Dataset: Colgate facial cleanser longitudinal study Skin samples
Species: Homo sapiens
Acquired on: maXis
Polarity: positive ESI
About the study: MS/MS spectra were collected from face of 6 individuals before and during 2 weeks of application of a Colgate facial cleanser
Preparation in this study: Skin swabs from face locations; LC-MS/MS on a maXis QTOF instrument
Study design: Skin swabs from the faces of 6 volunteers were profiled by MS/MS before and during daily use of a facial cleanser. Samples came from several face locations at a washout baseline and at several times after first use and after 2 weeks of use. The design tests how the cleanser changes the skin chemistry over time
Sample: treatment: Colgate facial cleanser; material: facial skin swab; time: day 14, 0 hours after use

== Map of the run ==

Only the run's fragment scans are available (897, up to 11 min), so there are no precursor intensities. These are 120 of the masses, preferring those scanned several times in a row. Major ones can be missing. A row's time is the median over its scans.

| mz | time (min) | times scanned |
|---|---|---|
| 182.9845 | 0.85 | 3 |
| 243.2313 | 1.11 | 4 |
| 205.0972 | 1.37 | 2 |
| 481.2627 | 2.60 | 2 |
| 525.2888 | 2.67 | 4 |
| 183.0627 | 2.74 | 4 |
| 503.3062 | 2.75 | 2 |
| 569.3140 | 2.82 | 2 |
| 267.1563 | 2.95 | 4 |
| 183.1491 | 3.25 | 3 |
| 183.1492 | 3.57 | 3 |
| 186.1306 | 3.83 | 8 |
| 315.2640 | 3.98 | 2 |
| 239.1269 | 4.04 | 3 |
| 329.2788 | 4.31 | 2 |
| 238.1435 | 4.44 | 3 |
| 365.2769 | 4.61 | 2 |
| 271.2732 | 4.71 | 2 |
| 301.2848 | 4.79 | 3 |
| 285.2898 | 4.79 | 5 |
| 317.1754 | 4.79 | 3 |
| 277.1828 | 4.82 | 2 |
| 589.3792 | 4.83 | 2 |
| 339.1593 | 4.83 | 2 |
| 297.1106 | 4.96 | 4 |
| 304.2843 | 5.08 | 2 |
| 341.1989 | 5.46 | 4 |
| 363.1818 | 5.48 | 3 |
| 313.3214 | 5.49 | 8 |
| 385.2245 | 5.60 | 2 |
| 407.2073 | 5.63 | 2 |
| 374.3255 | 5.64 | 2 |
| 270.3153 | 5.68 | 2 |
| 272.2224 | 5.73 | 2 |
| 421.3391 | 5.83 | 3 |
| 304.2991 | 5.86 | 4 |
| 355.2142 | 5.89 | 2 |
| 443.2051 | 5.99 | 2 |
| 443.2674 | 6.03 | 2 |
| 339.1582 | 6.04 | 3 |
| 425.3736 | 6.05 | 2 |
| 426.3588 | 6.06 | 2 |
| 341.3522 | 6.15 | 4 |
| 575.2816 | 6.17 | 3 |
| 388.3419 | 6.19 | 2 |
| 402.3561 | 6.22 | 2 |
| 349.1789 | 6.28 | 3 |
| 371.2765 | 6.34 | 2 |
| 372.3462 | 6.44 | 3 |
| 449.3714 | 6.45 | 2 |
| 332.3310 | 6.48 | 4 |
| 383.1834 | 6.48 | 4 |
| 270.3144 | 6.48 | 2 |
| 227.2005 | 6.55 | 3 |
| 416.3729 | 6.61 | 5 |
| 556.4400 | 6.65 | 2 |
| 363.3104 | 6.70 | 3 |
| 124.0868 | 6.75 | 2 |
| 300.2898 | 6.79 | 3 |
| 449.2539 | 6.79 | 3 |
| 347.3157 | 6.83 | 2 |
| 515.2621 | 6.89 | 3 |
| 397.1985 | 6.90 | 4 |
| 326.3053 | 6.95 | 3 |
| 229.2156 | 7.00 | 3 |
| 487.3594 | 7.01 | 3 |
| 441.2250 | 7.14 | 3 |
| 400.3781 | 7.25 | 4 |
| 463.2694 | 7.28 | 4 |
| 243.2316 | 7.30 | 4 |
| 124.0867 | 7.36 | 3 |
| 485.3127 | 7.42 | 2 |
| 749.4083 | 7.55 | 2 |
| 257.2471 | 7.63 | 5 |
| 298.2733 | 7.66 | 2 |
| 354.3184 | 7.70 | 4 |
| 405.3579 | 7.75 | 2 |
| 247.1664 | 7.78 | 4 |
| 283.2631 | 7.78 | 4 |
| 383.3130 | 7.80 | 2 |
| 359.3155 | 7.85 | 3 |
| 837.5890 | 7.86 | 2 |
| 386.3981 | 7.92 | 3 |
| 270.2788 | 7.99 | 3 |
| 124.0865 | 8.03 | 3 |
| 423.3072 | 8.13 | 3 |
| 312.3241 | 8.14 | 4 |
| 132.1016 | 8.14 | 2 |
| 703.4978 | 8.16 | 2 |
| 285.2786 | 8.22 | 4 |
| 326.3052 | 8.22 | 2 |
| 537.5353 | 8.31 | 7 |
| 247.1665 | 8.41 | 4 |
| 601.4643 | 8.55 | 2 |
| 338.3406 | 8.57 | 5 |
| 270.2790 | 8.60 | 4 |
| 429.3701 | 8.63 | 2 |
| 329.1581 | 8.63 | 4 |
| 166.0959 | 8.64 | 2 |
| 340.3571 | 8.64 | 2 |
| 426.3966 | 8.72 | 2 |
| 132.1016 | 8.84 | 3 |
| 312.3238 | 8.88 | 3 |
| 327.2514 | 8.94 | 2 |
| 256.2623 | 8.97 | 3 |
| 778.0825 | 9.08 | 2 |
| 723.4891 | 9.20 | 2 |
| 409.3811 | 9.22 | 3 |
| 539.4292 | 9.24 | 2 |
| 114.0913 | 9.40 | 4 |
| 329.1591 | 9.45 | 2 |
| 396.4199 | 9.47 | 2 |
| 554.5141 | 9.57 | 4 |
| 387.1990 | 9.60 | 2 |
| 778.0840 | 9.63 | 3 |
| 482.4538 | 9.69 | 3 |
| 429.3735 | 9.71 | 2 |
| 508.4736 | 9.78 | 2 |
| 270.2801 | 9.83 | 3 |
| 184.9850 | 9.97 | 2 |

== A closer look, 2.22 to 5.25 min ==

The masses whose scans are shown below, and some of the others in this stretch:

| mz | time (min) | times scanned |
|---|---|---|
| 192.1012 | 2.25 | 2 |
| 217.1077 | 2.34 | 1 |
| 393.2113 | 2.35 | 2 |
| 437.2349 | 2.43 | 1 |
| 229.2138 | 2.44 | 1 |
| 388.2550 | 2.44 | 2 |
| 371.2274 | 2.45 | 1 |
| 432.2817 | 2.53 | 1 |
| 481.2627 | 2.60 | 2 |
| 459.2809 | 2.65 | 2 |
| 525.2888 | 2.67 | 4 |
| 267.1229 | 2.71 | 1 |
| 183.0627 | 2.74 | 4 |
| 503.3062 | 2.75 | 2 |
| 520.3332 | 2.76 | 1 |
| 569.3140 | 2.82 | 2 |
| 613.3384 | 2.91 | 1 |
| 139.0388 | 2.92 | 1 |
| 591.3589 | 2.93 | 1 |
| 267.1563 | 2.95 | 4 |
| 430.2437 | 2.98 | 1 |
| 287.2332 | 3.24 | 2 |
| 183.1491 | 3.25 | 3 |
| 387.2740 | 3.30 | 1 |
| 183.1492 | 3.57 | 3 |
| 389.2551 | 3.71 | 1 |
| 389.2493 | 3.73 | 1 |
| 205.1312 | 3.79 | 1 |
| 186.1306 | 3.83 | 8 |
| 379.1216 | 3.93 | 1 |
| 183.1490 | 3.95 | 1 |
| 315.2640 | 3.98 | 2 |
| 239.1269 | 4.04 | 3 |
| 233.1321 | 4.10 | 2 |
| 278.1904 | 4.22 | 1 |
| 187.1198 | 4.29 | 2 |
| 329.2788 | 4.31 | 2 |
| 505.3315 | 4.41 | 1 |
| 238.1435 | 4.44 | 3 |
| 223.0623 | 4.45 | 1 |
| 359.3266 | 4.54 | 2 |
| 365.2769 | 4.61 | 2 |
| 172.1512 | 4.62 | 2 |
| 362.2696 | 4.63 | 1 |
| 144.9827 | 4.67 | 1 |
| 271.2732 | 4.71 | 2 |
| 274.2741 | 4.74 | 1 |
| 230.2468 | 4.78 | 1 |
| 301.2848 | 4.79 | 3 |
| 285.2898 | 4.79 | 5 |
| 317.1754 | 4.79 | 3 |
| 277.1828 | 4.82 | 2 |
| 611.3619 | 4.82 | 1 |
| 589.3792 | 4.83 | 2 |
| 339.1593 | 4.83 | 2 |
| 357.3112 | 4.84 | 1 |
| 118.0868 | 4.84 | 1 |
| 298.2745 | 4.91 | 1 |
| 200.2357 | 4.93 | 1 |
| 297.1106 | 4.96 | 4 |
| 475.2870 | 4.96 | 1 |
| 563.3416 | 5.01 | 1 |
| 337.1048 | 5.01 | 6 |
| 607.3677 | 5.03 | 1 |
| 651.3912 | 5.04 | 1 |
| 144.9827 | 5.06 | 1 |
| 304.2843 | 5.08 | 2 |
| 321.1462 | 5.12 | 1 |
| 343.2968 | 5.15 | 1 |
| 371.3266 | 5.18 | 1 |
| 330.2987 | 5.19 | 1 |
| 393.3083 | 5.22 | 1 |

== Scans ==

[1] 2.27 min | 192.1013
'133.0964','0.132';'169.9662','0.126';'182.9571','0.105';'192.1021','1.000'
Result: Tentative composition C11H14NO2+.

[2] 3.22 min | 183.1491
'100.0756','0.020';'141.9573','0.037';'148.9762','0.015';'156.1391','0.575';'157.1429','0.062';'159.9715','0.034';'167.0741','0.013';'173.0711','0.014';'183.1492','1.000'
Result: Likely formula C10H18N2O ([M+H]+, ion C10H19N2O+).
Assigned peaks:
- 156.1391 C9H18NO+
- 183.1492 precursor

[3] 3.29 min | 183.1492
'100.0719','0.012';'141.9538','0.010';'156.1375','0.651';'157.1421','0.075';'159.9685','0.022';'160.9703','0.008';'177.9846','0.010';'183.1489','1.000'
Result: Likely formula C10H18N2O ([M+H]+, ion C10H19N2O+).
Assigned peaks:
- 156.1375 C9H18NO+
- 183.1489 precursor

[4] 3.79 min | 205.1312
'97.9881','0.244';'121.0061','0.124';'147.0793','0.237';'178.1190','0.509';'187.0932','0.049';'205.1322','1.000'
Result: Ion formula C10H18N2NaO+; adduct and structure open. This ion alone may not settle the call.

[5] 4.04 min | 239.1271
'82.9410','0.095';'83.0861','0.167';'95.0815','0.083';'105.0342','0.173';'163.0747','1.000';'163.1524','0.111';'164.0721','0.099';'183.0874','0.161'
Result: Likely formula C13H18O4 ([M+H]+, ion C13H19O4+). Likely class: Benzene and substituted derivatives.
Assigned peaks:
- 83.0861 C6H11+
- 105.0342 C7H5O+
- 163.0747 C10H11O2+
Candidates for C13H18O4 [M+H]+, with the chance of each:
- 1-(2-hydroxypropoxy)propan-2-yl benzoate, CC(O)COCC(C)OC(=O)c1ccccc1 (19%)
- 1-(1-hydroxypropan-2-yloxy)propan-2-yl benzoate, CC(CO)OCC(C)OC(=O)c1ccccc1 (9%)
- 2-(2-hydroxypropoxy)propyl benzoate, CC(O)COC(C)COC(=O)c1ccccc1 (8%)
- 3-(3-hydroxypropoxy)propyl benzoate, O=C(OCCCOCCCO)c1ccccc1 (6%)
- 2-(1-hydroxypropan-2-yloxy)propyl benzoate, CC(CO)OC(C)COC(=O)c1ccccc1 (4%)
- none of these (54%)

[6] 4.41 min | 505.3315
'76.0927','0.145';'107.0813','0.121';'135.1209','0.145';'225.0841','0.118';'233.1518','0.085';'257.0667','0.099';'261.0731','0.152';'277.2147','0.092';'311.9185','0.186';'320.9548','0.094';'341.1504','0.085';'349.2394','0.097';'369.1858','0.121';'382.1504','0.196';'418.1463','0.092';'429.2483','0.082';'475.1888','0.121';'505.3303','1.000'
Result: Tentative composition C24H50NaO9+. This ion alone may not settle the call.

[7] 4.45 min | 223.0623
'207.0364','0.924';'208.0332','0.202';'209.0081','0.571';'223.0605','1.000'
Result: Likely siloxane background ion.

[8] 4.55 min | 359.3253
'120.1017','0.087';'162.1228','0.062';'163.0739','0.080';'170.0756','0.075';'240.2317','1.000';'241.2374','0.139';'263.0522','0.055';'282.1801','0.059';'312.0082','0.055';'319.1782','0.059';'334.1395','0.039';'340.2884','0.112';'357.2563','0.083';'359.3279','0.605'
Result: Tentative composition C20H43N2O3+. A better scan would help confirm this.
Assigned peaks:
- 120.1017 C5H14NO2+
- 240.2317 C15H30NO+
- 359.3279 precursor

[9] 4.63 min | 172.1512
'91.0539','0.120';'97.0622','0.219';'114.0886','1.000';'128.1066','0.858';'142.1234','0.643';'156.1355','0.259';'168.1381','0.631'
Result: No confident match or formula.

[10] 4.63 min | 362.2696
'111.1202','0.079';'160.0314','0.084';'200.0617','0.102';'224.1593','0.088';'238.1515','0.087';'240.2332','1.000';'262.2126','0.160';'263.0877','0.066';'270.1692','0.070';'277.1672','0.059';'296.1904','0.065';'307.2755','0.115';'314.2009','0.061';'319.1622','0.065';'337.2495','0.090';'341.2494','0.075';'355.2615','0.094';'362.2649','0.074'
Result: Tentative composition C22H36NO3+. A better scan would help confirm this.
Assigned peaks:
- 240.2332 C15H30NO+
- 362.2649 precursor

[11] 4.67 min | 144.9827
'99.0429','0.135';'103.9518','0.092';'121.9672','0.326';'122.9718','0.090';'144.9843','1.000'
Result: Tentative composition C5H2N2NaS+.

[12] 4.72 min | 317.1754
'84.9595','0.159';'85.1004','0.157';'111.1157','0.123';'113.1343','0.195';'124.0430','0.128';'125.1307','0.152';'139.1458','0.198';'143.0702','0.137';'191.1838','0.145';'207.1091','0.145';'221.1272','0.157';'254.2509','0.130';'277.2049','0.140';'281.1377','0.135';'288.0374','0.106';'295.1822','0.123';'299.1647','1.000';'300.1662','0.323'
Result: Tentative composition C19H25O4+. A better scan would help confirm this. Much of the strong signal is not assigned to this ion.

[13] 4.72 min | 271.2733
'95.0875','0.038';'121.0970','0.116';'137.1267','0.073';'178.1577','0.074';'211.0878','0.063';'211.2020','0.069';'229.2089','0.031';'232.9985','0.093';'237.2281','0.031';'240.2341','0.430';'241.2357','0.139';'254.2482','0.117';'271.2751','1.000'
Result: Tentative composition C16H35N2O+.

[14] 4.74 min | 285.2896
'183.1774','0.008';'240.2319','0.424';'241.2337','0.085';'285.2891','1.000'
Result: [M+H]+ of C17H36N2O; probably N-[3-(Dimethylamino)propyl]dodecanamide, CCCCCCCCCCCC(=O)NCCCN(C)C or a near isomer. Likely class: Fatty Acyls.
Assigned peaks:
- 240.2319 C15H30NO+
- 285.2891 precursor

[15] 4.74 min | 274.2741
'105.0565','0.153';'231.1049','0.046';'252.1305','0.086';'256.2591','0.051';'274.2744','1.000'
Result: Tentative composition C16H36NO2+. A better scan would help confirm this.

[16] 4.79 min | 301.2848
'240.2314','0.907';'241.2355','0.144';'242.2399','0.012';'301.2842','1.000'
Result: [M+H]+ of C17H36N2O2; probably lauramidopropyl dimethylamine oxide, CCCCCCCCCCCC(=O)NCCC[N+](C)(C)[O-] or a near isomer. Likely class: Fatty Acyls.
Assigned peaks:
- 240.2314 C15H30NO+
- 301.2842 precursor

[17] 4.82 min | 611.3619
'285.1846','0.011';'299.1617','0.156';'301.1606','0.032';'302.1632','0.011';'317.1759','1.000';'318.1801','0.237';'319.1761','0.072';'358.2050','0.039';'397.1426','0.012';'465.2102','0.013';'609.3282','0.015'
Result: Tentative composition C28H60NaO8S2+.

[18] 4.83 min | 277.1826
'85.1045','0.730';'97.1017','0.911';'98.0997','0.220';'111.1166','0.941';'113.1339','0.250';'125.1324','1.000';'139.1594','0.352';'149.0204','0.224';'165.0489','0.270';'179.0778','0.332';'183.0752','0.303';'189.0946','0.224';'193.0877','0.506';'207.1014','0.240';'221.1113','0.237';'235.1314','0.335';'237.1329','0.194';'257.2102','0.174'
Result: Likely formula C14H28O3S ([M+H]+, ion C14H29O3S+). Much of the strong signal is not assigned to this ion.

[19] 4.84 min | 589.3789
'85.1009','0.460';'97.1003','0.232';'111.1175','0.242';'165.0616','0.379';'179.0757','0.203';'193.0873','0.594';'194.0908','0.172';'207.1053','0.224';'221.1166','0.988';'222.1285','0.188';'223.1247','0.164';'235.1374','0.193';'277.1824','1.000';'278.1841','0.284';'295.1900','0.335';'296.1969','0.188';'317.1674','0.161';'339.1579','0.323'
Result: Ion formula C28H61O8S2+; adduct and structure open.
Assigned peaks:
- 85.1009 C6H13+
- 97.1003 C7H13+
- 111.1175 C8H15+
- 207.1053 C9H19O3S+
- 221.1166 C13H17O3+
- 235.1374 C11H23O3S+
- 277.1824 C14H29O3S+
- 295.1900 C17H27O4+

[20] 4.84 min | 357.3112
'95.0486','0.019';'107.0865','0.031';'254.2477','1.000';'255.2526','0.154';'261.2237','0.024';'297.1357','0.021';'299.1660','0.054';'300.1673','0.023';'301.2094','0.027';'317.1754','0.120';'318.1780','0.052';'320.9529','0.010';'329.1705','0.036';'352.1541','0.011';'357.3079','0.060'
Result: Likely formula C20H40N2O3 ([M+H]+, ion C20H41N2O3+).
Assigned peaks:
- 254.2477 C16H32NO+
- 357.3079 precursor
Candidates for C20H40N2O3 [M+H]+, with the chance of each:
- carboxymethyl-dimethyl-[3-(tridecanoylamino)propyl]azanium, CCCCCCCCCCCCC(=O)NCCC[N+](C)(C)CC(=O)[O-] (18%)
- CCCCCCCCCCCCCC(=O)NCC[N+](C)(C)CC(=O)[O-] (in silico) (5%)
- none of these (77%)

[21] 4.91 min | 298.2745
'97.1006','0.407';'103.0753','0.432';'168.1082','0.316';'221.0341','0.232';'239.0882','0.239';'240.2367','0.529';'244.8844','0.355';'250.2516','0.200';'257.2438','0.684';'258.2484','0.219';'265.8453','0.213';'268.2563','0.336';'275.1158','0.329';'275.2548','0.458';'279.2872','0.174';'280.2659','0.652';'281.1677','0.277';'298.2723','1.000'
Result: Tentative composition C18H36NO2+.

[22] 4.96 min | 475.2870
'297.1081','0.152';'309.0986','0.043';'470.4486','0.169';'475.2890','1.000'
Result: Ion formula C22H44NaO9+; adduct and structure open. This ion alone may not settle the call.

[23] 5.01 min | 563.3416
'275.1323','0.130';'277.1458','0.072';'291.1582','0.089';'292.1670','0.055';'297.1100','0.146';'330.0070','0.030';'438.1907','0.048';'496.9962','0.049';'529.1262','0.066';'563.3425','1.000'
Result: Ion formula C26H52NaO11+; adduct and structure open. This ion alone may not settle the call.

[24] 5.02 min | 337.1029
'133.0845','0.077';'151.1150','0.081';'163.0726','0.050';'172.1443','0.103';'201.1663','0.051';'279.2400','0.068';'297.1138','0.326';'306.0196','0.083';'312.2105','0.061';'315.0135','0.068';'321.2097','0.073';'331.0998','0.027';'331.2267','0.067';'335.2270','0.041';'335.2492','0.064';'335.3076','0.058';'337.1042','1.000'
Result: Tentative composition C18H18NaO5+. This ion alone may not settle the call.

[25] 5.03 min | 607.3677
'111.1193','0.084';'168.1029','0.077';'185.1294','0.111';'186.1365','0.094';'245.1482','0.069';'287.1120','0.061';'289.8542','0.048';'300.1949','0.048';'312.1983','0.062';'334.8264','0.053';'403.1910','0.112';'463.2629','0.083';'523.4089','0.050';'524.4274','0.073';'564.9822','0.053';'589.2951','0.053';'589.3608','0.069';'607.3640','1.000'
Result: Tentative composition C28H56NaO12+. This ion alone may not settle the call.

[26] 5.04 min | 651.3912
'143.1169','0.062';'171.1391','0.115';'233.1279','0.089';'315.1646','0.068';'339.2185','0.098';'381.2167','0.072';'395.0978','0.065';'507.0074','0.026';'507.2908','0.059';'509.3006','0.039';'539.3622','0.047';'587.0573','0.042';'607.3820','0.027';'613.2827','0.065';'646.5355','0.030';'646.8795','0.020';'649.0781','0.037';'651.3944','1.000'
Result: Tentative composition C30H60NaO13+. This ion alone may not settle the call.

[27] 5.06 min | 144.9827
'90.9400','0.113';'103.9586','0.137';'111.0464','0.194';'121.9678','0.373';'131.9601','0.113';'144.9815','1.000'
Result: Tentative composition C5H2N2NaS+.

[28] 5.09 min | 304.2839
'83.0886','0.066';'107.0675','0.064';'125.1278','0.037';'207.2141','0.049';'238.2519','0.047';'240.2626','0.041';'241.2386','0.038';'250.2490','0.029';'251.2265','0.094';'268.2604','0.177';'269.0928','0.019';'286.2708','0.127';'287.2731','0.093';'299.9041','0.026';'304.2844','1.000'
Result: Tentative composition C17H38NO3+. A better scan would help confirm this.

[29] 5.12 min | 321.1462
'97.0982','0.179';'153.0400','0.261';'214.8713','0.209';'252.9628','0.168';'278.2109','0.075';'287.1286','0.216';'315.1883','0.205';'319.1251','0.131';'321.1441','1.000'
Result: Tentative composition C19H22NaO3+. This ion alone may not settle the call. Much of the strong signal is not assigned to this ion.

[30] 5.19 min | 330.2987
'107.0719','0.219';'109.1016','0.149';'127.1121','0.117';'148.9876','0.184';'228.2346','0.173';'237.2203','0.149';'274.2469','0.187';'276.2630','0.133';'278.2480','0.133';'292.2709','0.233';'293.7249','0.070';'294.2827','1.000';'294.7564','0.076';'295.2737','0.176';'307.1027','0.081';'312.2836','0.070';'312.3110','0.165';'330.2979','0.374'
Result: Ion formula C19H40NO3+; adduct and structure open. A better scan would help confirm this. Much of the strong signal is not assigned to this ion.

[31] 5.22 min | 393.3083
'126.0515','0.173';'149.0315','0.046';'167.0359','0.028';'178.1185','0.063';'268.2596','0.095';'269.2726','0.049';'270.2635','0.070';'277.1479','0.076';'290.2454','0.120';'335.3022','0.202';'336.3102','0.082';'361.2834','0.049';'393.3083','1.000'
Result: Tentatively Myristamidopropyl betaine, CCCCCCCCCCCCCC(=O)NCCC[N+](C)(C)CC(=O)[O-] or a related isomer (C21H42N2O3, [M+Na]+). Likely class: Carboxylic acids and derivatives.
Assigned peaks:
- 126.0515 C4H9NNaO2+
- 178.1185 C9H17NNaO+
- 335.3022 C19H40N2NaO+
- 361.2834 C20H38N2NaO2+
- 393.3083 precursor

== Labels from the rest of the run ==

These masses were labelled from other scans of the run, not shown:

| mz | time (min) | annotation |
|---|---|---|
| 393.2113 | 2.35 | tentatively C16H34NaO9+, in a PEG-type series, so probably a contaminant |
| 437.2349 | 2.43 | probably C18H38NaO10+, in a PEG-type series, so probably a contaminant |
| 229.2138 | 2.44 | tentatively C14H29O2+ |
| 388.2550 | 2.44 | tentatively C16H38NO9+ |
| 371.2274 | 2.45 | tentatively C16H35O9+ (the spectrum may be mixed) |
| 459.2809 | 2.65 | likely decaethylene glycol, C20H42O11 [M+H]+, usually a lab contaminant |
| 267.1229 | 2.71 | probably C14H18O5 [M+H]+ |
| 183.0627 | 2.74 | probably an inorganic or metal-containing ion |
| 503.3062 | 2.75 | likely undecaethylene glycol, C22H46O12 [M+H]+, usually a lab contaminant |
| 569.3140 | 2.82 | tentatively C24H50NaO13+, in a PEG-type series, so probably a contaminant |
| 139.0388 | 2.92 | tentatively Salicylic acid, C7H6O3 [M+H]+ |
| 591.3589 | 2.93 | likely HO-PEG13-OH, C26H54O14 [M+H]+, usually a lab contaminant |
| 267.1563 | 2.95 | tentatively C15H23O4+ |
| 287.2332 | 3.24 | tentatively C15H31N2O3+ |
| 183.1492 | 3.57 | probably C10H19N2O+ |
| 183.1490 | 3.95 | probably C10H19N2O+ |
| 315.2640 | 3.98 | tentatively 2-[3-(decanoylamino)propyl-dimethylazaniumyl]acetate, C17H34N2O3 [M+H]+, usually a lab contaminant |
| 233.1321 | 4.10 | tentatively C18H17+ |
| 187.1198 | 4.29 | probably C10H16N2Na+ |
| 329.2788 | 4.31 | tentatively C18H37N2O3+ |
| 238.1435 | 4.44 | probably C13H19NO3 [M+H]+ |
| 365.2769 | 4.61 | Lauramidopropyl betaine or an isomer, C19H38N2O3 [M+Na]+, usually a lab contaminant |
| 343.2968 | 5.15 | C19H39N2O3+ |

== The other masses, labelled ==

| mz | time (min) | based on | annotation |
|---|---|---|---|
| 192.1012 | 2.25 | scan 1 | tentatively C11H14NO2+ |
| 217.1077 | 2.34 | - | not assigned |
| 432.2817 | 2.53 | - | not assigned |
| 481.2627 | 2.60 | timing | probably [M+Na]+ of the molecule that gives 459.2809 (likely decaethylene glycol), usually a lab contaminant |
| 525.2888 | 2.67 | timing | probably [M+Na]+ of the molecule that gives 503.3062 (likely undecaethylene glycol), usually a lab contaminant |
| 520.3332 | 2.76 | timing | probably [M+NH4]+ of the molecule that gives 503.3062 (likely undecaethylene glycol), usually a lab contaminant |
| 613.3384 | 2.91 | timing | probably [M+Na]+ of the molecule that gives 591.3589 (likely HO-PEG13-OH), usually a lab contaminant |
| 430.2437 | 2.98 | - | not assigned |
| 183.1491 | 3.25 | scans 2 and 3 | probably C10H18N2O [M+H]+ |
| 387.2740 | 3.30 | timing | probably [2M+Na]+ of the molecule that gives 183.1491 (C10H18N2O) |
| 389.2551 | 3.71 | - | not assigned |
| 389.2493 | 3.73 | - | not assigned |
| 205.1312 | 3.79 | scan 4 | probably C10H18N2NaO+ |
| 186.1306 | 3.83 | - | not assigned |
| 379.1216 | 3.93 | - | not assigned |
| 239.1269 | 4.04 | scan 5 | probably C13H18O4 [M+H]+ |
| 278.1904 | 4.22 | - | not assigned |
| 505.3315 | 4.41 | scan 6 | tentatively C24H50NaO9+ |
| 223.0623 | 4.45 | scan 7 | probably a siloxane background ion |
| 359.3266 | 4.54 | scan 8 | tentatively C20H43N2O3+ |
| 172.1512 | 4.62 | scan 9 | not assigned |
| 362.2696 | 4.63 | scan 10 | tentatively C22H36NO3+ |
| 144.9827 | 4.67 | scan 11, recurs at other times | tentatively C5H2N2NaS+ (perhaps background, or a peak's tail) |
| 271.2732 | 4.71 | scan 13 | tentatively C16H35N2O+ |
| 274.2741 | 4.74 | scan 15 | tentatively C16H36NO2+ |
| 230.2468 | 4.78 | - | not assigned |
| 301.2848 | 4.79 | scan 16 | likely lauramidopropyl dimethylamine oxide or an isomer, C17H36N2O2 [M+H]+, usually a lab contaminant |
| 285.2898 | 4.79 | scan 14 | likely N-[3-(Dimethylamino)propyl]dodecanamide or an isomer, C17H36N2O [M+H]+, usually a lab contaminant |
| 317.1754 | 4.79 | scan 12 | tentatively C19H25O4+ (the spectrum may be mixed) |
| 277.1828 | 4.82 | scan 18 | probably C14H28O3S [M+H]+ (the spectrum may be mixed) |
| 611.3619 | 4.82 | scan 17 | tentatively C28H60NaO8S2+ |
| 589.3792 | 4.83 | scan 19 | C28H61O8S2+ |
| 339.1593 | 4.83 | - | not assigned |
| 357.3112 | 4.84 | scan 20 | probably C20H40N2O3 [M+H]+ |
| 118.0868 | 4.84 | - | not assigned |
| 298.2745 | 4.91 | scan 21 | tentatively C18H36NO2+ |
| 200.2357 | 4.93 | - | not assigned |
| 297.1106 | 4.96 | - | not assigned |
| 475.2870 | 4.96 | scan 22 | probably C22H44NaO9+ |
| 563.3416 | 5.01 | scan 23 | probably C26H52NaO11+ |
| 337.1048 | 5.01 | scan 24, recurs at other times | tentatively C18H18NaO5+ (perhaps background, or a peak's tail) |
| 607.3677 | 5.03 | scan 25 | tentatively C28H56NaO12+ |
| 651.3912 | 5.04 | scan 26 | tentatively C30H60NaO13+ |
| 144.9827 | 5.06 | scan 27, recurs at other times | tentatively C5H2N2NaS+ (perhaps background, or a peak's tail) |
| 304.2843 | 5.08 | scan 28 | tentatively C17H38NO3+ |
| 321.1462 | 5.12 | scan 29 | tentatively C19H22NaO3+ (the spectrum may be mixed) |
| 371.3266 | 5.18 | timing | probably [M+H]+ of the molecule that gives 393.3083 (tentatively Myristamidopropyl betaine or an isomer), usually a lab contaminant |
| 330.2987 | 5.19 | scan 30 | probably C19H40NO3+ (the spectrum may be mixed) |
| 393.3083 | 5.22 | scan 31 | tentatively Myristamidopropyl betaine or an isomer, C21H42N2O3 [M+Na]+, usually a lab contaminant |

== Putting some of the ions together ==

- At 2.65 min, 2 masses probably come from one molecule, likely decaethylene glycol (C20H42O11), usually a lab contaminant: 459.2809 [M+H]+ and 481.2627 [M+Na]+.
- At 2.75 min, 3 masses probably come from one molecule, likely undecaethylene glycol (C22H46O12), usually a lab contaminant: 503.3062 [M+H]+, 525.2888 [M+Na]+ and 520.3332 [M+NH4]+.
- At 2.93 min, 2 masses probably come from one molecule, likely HO-PEG13-OH (C26H54O14), usually a lab contaminant: 591.3589 [M+H]+ and 613.3384 [M+Na]+.
- At 3.25 min, 2 masses probably come from one molecule, C10H18N2O: 183.1491 [M+H]+ and 387.2740 [2M+Na]+.
- At 5.22 min, 2 masses probably come from one molecule, tentatively Myristamidopropyl betaine or an isomer (C21H42N2O3), usually a lab contaminant: 393.3083 [M+Na]+ and 371.3266 [M+H]+.